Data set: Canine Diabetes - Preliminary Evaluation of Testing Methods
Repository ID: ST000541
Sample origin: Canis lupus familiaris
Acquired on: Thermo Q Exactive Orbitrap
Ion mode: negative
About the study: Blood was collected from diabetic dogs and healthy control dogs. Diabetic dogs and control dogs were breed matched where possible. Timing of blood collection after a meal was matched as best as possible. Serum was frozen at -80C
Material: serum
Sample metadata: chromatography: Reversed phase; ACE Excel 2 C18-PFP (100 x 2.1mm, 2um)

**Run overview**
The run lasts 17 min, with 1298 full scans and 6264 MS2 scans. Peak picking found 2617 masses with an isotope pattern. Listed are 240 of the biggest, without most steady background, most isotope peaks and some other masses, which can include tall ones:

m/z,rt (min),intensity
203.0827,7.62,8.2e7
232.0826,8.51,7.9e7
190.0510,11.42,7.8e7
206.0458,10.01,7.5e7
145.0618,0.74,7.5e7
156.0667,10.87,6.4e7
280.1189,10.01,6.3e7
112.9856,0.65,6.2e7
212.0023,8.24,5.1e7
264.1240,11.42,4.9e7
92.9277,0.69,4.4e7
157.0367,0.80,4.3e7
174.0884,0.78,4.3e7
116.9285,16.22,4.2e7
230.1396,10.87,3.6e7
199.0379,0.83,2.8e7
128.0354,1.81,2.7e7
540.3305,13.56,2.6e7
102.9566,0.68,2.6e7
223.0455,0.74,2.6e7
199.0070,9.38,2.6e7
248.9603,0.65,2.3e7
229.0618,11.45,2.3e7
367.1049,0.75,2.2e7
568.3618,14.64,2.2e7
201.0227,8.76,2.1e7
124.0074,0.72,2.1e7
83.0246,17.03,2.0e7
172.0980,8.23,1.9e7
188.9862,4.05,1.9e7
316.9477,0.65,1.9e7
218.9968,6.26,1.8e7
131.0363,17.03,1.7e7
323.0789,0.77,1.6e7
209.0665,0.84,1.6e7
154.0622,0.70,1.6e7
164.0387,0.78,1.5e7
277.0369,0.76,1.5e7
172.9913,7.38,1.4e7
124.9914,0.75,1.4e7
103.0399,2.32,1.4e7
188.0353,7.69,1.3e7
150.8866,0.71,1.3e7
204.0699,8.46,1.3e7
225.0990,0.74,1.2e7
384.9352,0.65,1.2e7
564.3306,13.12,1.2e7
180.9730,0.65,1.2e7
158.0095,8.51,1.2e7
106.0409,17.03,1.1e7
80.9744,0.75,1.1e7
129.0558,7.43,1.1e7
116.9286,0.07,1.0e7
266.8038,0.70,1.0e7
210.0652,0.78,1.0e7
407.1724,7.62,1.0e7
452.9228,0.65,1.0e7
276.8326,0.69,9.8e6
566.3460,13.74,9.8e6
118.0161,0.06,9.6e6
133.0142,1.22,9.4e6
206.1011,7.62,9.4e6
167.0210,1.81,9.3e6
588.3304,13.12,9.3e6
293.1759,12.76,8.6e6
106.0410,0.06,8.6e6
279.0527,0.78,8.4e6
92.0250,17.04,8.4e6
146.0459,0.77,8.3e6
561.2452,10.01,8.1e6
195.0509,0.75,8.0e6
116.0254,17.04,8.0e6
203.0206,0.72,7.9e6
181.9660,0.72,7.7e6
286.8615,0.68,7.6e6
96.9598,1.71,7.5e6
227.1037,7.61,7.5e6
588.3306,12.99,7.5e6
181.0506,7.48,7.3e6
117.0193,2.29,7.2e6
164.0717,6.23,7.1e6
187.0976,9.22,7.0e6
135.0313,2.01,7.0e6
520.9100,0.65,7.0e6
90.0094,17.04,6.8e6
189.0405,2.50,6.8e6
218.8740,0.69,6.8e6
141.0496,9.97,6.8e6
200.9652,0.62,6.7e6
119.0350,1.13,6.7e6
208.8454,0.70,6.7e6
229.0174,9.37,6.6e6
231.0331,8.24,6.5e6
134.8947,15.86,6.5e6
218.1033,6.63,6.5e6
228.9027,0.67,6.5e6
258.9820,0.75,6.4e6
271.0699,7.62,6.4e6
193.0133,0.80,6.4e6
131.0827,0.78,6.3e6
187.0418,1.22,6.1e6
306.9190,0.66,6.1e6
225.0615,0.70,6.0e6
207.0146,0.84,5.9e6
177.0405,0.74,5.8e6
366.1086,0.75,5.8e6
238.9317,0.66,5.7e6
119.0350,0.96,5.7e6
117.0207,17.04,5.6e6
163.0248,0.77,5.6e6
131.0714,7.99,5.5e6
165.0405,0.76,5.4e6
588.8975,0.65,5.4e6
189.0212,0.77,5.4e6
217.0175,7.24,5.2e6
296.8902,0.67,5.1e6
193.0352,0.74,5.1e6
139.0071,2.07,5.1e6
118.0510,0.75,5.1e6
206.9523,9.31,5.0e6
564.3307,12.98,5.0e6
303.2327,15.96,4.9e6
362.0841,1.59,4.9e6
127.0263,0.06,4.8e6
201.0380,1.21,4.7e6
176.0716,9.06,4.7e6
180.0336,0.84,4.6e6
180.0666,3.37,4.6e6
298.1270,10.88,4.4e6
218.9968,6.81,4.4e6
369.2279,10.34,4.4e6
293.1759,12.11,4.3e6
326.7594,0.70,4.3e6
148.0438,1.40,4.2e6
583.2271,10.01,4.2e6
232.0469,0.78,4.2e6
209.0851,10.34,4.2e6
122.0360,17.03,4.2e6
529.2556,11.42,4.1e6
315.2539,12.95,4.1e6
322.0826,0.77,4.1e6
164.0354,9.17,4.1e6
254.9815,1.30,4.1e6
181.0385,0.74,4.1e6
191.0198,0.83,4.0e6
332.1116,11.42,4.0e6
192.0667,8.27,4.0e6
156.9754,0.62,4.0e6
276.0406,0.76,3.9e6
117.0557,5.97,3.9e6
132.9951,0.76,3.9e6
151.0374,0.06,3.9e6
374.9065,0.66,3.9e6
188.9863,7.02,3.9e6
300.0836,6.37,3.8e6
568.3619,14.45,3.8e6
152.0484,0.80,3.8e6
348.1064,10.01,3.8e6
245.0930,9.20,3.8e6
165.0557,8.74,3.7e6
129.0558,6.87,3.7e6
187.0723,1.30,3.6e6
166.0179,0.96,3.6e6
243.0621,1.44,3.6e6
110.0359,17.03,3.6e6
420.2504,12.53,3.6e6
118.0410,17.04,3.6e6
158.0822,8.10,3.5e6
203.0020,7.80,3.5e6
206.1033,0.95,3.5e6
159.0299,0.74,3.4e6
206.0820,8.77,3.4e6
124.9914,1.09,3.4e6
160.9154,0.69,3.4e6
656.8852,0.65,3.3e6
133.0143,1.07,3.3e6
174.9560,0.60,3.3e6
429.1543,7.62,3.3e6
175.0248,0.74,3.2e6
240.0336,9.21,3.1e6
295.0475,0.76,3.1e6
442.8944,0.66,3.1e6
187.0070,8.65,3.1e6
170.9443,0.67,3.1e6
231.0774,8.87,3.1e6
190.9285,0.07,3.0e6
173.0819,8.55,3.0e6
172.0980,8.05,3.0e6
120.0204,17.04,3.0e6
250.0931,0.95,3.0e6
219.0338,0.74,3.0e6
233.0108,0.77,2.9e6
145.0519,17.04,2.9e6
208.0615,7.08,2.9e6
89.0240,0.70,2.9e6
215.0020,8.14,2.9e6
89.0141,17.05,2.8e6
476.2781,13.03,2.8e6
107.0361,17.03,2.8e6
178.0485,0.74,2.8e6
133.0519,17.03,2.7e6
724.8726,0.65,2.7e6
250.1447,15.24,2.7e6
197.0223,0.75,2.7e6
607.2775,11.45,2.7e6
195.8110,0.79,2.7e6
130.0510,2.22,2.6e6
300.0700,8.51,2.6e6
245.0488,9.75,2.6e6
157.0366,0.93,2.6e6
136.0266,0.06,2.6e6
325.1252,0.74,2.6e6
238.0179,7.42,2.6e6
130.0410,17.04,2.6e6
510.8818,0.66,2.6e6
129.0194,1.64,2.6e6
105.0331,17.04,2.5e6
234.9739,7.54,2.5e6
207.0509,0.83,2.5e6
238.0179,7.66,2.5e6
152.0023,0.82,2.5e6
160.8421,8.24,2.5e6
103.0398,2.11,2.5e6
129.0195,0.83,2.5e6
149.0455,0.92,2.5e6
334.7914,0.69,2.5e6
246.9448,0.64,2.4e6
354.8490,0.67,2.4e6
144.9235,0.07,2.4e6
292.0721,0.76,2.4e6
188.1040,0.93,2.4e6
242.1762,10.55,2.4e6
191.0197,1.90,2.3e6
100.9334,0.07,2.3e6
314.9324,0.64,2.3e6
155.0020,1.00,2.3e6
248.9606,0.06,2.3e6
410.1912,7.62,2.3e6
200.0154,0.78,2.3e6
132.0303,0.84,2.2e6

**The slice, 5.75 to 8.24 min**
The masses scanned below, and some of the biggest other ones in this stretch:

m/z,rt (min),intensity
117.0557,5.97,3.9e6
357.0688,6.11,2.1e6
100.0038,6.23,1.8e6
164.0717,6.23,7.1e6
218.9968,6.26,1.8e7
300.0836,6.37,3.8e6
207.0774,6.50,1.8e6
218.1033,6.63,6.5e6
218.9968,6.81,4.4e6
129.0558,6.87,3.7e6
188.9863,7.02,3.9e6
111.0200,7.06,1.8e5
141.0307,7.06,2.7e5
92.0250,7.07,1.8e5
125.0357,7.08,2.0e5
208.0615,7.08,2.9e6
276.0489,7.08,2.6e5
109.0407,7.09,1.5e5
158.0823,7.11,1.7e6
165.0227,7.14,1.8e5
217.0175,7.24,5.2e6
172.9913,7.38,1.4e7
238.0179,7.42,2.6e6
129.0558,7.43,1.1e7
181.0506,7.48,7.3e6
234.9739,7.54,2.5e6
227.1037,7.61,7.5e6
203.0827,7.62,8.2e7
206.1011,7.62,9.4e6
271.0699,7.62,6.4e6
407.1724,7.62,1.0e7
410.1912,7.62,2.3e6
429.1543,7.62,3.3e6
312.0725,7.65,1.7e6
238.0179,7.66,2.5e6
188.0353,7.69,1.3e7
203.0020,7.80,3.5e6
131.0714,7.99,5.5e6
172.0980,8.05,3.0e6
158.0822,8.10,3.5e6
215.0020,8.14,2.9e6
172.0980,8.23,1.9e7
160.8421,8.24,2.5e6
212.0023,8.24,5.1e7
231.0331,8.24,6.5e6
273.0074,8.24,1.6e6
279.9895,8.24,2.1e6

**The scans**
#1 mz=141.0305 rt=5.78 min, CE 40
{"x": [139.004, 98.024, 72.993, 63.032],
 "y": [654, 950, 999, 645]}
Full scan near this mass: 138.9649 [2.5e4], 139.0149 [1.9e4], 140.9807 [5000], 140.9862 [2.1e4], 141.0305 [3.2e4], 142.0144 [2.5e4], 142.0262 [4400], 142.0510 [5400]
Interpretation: Ion formula C5H5N2O3-; adduct and structure open.
Assigned peaks: 98.024 = C4H4NO2- (loss of HNCO); 72.993 = C2HO3- (loss of C3H4N2)

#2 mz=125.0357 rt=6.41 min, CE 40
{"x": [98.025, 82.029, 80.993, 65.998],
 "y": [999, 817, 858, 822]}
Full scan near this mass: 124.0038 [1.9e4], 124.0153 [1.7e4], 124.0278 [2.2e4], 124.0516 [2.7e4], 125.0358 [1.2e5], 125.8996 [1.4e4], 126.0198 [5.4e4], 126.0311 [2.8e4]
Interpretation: Ion C5H5N2O2-, likely [M-H]- of C5H6N2O2; structure open.
Candidates for C5H6N2O2 [M-H]-, with the chance of each: Thymine, Cc1cnc(O)nc1O (17%); 6-methyl-1H-pyrimidine-2,4-dione, Cc1cc(=O)[nH]c(=O)[nH]1 (5%); 5-hydroxy-6-methyl-1H-pyrimidin-2-one, Cc1[nH]c(=O)ncc1O (4%); something else (74%)
Assigned peaks: 98.025 = C4H4NO2- (loss of HCN); 82.029 = C4H4NO- (loss of HNCO); 65.998 = C3NO- (loss of C2H5NO)

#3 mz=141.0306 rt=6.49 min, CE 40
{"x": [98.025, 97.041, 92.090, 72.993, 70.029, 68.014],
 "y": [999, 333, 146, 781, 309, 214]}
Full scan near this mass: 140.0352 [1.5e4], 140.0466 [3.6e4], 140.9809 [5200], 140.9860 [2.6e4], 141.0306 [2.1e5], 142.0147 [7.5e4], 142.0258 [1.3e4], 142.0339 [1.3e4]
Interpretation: Ion formula C5H5N2O3-; adduct and structure open.
Assigned peaks: 98.025 = C4H4NO2- (loss of HNCO); 97.041 = C4H5N2O- (loss of CO2); 72.993 = C2HO3- (loss of C3H4N2); 70.029 = C3H4NO- (loss of C2HNO2); 68.014 = C3H2NO- (loss of C2H3NO2)

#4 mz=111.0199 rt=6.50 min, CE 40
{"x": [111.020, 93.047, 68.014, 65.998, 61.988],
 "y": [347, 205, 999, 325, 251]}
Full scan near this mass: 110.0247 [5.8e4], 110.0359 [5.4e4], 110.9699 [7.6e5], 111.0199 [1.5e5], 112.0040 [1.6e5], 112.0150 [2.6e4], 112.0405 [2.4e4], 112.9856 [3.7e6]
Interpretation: Ion formula C4H3N2O2-; adduct and structure open.
Assigned peaks: 111.020 = precursor; 68.014 = C3H2NO- (loss of HNCO); 65.998 = C3NO- (loss of CH3NO)

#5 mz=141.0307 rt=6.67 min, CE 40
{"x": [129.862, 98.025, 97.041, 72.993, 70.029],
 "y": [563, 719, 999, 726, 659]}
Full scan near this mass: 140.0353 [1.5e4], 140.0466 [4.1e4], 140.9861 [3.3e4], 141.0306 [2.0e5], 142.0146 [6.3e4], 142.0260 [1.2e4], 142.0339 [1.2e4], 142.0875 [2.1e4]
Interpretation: Ion formula C5H5N2O3-; adduct and structure open.
Assigned peaks: 98.025 = C4H4NO2- (loss of HNCO); 97.041 = C4H5N2O- (loss of CO2); 72.993 = C2HO3- (loss of C3H4N2); 70.029 = C3H4NO- (loss of C2HNO2)

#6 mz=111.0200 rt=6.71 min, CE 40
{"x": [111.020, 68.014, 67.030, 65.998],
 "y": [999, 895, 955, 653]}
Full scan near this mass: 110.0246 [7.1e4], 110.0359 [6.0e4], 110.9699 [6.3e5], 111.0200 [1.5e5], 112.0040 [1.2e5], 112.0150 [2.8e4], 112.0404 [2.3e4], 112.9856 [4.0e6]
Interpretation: Ion C4H3N2O2-, likely [M-H]- of C4H4N2O2; structure open.
Candidates for C4H4N2O2 [M-H]-, with the chance of each: Uracil, O=c1cc[nH]c(=O)[nH]1 (17%); 4-hydroxy-1H-pyrimidin-6-one, O=c1cc(O)nc[nH]1 (16%); 3-aminopyrrole-2,5-dione, NC1=CC(=O)NC1=O (6%); something else (61%)
Assigned peaks: 111.020 = precursor; 68.014 = C3H2NO- (loss of HNCO); 67.030 = C3H3N2- (loss of CO2); 65.998 = C3NO- (loss of CH3NO)

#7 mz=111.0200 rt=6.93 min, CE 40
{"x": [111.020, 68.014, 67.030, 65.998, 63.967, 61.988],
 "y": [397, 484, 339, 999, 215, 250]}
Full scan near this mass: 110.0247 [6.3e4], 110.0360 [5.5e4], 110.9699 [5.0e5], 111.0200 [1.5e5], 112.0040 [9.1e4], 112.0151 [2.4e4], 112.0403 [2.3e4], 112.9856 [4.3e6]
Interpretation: Ion formula C4H3N2O2-; adduct and structure open.
Assigned peaks: 111.020 = precursor; 68.014 = C3H2NO- (loss of HNCO); 67.030 = C3H3N2- (loss of CO2); 65.998 = C3NO- (loss of CH3NO)

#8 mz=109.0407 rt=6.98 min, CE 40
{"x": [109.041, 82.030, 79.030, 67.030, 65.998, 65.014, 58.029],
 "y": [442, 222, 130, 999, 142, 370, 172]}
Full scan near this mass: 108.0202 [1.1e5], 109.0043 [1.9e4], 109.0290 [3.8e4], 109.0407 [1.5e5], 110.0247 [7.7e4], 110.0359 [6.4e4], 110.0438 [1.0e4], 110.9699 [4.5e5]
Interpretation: Ion C5H5N2O-, likely [M-H]- of C5H6N2O; structure open.
Candidates for C5H6N2O [M-H]-, with the chance of each: N-[(Z)-2-cyanoethenyl]acetamide, CC(=O)NC=CC#N (48%); N-(1-cyanoethenyl)acetamide, C=C(C#N)NC(C)=O (8%); 1-acetylaziridine-2-carbonitrile, CC(=O)N1CC1C#N (4%); 2-(2,5-dihydro-1,2-oxazol-3-yl)acetonitrile, N#CCC1=CCON1 (3%); something else (37%)
Assigned peaks: 109.041 = precursor; 82.030 = C4H4NO- (loss of HCN); 79.030 = C4H3N2- (loss of CH2O); 67.030 = C3H3N2- (loss of C2H2O); 65.998 = C3NO- (loss of C2H5N); 65.014 = C3HN2- (loss of C2H4O)

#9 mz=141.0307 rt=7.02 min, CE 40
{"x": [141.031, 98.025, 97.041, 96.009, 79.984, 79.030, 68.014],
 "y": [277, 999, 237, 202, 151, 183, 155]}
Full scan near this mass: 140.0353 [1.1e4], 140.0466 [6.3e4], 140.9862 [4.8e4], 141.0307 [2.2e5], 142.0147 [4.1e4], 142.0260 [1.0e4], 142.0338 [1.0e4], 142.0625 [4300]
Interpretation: Ion formula C5H5N2O3-; adduct and structure open.
Assigned peaks: 141.031 = precursor; 98.025 = C4H4NO2- (loss of HNCO); 97.041 = C4H5N2O- (loss of CO2); 96.009 = C4H2NO2- (loss of CH3NO); 79.030 = C4H3N2- (loss of CH2O3); 68.014 = C3H2NO- (loss of C2H3NO2)

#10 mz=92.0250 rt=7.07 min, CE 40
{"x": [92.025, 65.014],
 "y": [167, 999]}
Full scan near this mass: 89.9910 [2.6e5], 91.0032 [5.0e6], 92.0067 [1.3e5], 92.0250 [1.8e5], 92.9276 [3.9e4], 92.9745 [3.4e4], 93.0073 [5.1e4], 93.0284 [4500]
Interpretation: Ion C4H2N3-, likely [M-H]- of C4H3N3; structure open. Class: Organonitrogen compounds.
Candidates for C4H3N3 [M-H]-, with the chance of each: 2-(aminomethylidene)propanedinitrile, N#CC(C#N)=CN (29%); 2-aminobut-2-enedinitrile, N#CC=C(N)C#N (5%); 1H-pyrazole-4-carbonitrile, N#Cc1cn[nH]c1 (4%); something else (62%)
Assigned peaks: 92.025 = precursor; 65.014 = C3HN2- (loss of HCN)

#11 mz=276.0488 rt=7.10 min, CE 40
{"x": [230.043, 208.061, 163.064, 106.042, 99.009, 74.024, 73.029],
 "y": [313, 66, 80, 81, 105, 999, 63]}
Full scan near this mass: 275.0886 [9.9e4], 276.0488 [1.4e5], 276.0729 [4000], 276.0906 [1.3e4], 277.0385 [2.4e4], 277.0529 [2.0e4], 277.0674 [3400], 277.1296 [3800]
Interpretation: Ion formula C11H11NNaO6-; adduct and structure open. Another ion of the same compound would help confirm this.
Assigned peaks: 230.043 = C10H9NNaO4- (loss of CH2O2); 208.061 = C10H10NO4- (loss of CHNaO2); 99.009 = C4H3O3-; 74.024 = C2H4NO2-; 73.029 = C3H5O2-

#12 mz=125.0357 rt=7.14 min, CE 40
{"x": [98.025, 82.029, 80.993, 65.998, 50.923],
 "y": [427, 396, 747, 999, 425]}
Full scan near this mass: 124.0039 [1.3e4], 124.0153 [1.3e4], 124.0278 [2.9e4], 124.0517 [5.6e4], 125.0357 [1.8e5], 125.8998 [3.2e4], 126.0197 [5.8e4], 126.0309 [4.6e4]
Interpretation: Ion C5H5N2O2-, likely [M-H]- of C5H6N2O2; structure open.
Candidates for C5H6N2O2 [M-H]-, with the chance of each: Thymine, Cc1cnc(O)nc1O (17%); 6-methyl-1H-pyrimidine-2,4-dione, Cc1cc(=O)[nH]c(=O)[nH]1 (5%); 5-hydroxy-6-methyl-1H-pyrimidin-2-one, Cc1[nH]c(=O)ncc1O (4%); something else (74%)
Assigned peaks: 98.025 = C4H4NO2- (loss of HCN); 82.029 = C4H4NO- (loss of HNCO); 65.998 = C3NO- (loss of C2H5NO)

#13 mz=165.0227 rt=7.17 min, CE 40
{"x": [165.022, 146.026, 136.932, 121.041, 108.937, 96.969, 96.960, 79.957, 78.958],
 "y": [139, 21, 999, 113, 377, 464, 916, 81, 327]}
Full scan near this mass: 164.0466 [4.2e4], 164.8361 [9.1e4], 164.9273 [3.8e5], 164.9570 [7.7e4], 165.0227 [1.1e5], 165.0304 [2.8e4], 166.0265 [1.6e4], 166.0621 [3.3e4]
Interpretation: Ion C5H9O4S-, likely [M-H]- of C5H10O4S; structure open. Much of the strong signal is not assigned to this ion. The spectrum may be mixed.

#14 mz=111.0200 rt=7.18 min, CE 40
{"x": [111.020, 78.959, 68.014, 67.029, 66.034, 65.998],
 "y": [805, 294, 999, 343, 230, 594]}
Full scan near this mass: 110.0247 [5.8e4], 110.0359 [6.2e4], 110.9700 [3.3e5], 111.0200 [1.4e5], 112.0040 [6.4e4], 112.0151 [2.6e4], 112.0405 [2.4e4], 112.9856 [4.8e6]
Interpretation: Ion C4H3N2O2-, likely [M-H]- of C4H4N2O2; structure open.
Assigned peaks: 111.020 = precursor; 68.014 = C3H2NO- (loss of HNCO); 67.029 = C3H3N2- (loss of CO2); 65.998 = C3NO- (loss of CH3NO)

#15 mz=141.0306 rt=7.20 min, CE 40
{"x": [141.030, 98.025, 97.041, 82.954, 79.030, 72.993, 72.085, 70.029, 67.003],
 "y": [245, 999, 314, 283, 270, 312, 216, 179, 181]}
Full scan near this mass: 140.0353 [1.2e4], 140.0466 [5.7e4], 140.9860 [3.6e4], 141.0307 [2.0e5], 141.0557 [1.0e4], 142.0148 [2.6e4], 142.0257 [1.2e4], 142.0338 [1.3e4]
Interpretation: Ion formula C5H5N2O3-; adduct and structure open.
Assigned peaks: 141.030 = precursor; 98.025 = C4H4NO2- (loss of HNCO); 97.041 = C4H5N2O- (loss of CO2); 79.030 = C4H3N2- (loss of CH2O3); 72.993 = C2HO3- (loss of C3H4N2); 70.029 = C3H4NO- (loss of C2HNO2)

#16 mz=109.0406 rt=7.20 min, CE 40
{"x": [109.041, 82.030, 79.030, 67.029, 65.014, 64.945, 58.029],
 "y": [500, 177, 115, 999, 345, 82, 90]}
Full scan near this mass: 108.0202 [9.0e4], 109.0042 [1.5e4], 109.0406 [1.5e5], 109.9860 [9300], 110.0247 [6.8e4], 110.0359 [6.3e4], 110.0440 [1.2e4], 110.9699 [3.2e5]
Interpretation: Ion C5H5N2O-, likely [M-H]- of C5H6N2O; structure open.
Candidates for C5H6N2O [M-H]-, with the chance of each: N-[(Z)-2-cyanoethenyl]acetamide, CC(=O)NC=CC#N (43%); N-(1-cyanoethenyl)acetamide, C=C(C#N)NC(C)=O (8%); something else (49%)
Assigned peaks: 109.041 = precursor; 82.030 = C4H4NO- (loss of HCN); 79.030 = C4H3N2- (loss of CH2O); 67.029 = C3H3N2- (loss of C2H2O); 65.014 = C3HN2- (loss of C2H4O)

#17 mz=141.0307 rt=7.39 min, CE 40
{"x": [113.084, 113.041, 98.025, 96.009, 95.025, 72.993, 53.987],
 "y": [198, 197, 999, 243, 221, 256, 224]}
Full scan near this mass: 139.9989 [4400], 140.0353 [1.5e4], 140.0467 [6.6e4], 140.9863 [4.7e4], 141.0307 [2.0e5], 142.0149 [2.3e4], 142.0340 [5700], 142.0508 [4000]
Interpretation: Ion formula C5H5N2O3-; adduct and structure open.
Assigned peaks: 98.025 = C4H4NO2- (loss of HNCO); 96.009 = C4H2NO2- (loss of CH3NO); 95.025 = C4H3N2O- (loss of CH2O2); 72.993 = C2HO3- (loss of C3H4N2)

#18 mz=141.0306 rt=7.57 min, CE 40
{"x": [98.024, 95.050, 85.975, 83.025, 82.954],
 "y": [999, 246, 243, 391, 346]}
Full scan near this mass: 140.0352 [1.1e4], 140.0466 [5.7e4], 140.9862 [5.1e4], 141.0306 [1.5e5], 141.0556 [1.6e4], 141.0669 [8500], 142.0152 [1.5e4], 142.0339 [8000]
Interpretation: Ion formula C5H5N2O3-; adduct and structure open.
Assigned peaks: 98.024 = C4H4NO2- (loss of HNCO); 83.025 = C3H3N2O- (loss of C2H2O2)

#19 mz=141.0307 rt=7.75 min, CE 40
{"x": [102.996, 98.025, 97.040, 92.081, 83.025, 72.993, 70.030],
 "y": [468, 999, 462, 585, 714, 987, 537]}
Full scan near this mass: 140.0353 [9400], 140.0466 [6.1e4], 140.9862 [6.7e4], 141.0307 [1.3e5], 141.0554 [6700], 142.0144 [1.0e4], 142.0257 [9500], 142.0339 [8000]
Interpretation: Ion formula C5H5N2O3-; adduct and structure open.
Assigned peaks: 98.025 = C4H4NO2- (loss of HNCO); 97.040 = C4H5N2O- (loss of CO2); 83.025 = C3H3N2O- (loss of C2H2O2); 72.993 = C2HO3- (loss of C3H4N2); 70.030 = C3H4NO- (loss of C2HNO2)

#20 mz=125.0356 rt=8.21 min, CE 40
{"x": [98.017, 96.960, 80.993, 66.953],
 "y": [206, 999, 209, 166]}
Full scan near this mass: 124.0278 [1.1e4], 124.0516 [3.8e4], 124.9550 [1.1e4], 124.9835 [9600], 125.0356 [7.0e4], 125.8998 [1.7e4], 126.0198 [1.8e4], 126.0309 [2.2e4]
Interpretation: Tentative composition C5H5N2O2-. Much of the strong signal is not assigned to this ion.

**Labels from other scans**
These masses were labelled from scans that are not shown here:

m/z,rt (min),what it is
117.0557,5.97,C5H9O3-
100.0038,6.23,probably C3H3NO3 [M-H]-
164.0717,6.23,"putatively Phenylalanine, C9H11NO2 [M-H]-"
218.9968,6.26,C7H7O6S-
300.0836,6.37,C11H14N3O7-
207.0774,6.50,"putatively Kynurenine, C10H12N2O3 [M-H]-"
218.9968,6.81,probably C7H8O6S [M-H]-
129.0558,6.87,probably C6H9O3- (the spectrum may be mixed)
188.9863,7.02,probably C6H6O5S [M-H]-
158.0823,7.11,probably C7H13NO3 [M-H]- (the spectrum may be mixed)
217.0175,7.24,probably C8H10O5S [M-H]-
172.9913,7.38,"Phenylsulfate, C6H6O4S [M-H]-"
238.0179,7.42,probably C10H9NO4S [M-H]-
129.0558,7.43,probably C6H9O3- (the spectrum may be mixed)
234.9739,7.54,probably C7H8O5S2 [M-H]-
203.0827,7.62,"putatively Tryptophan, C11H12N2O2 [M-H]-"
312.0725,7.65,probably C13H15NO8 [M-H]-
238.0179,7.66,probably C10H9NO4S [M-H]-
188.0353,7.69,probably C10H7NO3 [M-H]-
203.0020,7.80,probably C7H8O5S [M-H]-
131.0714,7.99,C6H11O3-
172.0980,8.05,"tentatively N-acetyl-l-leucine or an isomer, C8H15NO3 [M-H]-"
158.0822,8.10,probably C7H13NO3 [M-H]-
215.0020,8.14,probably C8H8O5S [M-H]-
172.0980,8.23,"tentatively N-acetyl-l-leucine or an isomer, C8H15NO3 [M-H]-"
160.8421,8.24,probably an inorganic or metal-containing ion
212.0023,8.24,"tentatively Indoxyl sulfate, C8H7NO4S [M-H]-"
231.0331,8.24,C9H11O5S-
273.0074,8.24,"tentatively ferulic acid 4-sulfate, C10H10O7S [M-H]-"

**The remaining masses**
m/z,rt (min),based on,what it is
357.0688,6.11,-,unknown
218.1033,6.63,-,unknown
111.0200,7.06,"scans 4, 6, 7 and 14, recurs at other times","probably C4H4N2O2 [M-H]- (perhaps background, or a peak's tail)"
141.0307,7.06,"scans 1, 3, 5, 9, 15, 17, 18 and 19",C5H5N2O3-
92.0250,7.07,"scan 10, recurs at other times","probably C4H3N3 [M-H]- (perhaps background, or a peak's tail)"
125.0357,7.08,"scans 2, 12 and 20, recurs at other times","probably C5H6N2O2 [M-H]- (perhaps background, or a peak's tail)"
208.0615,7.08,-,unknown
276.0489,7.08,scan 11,probably C11H11NNaO6-
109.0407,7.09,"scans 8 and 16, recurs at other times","probably C5H6N2O [M-H]- (perhaps background, or a peak's tail)"
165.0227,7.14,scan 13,probably C5H10O4S [M-H]- (the spectrum may be mixed)
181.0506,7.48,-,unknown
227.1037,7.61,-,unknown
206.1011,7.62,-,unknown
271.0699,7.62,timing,probably [M-H+HCOONa]- of the molecule that gives 203.0827 (putatively Tryptophan)
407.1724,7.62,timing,probably [2M-H]- of the molecule that gives 203.0827 (putatively Tryptophan)
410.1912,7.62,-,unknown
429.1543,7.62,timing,probably [2M+Na-2H]- of the molecule that gives 203.0827 (putatively Tryptophan)
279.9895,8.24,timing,probably [M-H+HCOONa]- of the molecule that gives 212.0023 (tentatively Indoxyl sulfate)

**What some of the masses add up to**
- At 7.62 min, 4 masses probably come from one molecule, putatively Tryptophan (C11H12N2O2): 203.0827 [M-H]-, 271.0699 [M-H+HCOONa]-, 407.1724 [2M-H]- and 429.1543 [2M+Na-2H]-.
- At 8.24 min, 2 masses probably come from one molecule, tentatively Indoxyl sulfate (C8H7NO4S): 212.0023 [M-H]- and 279.9895 [M-H+HCOONa]-.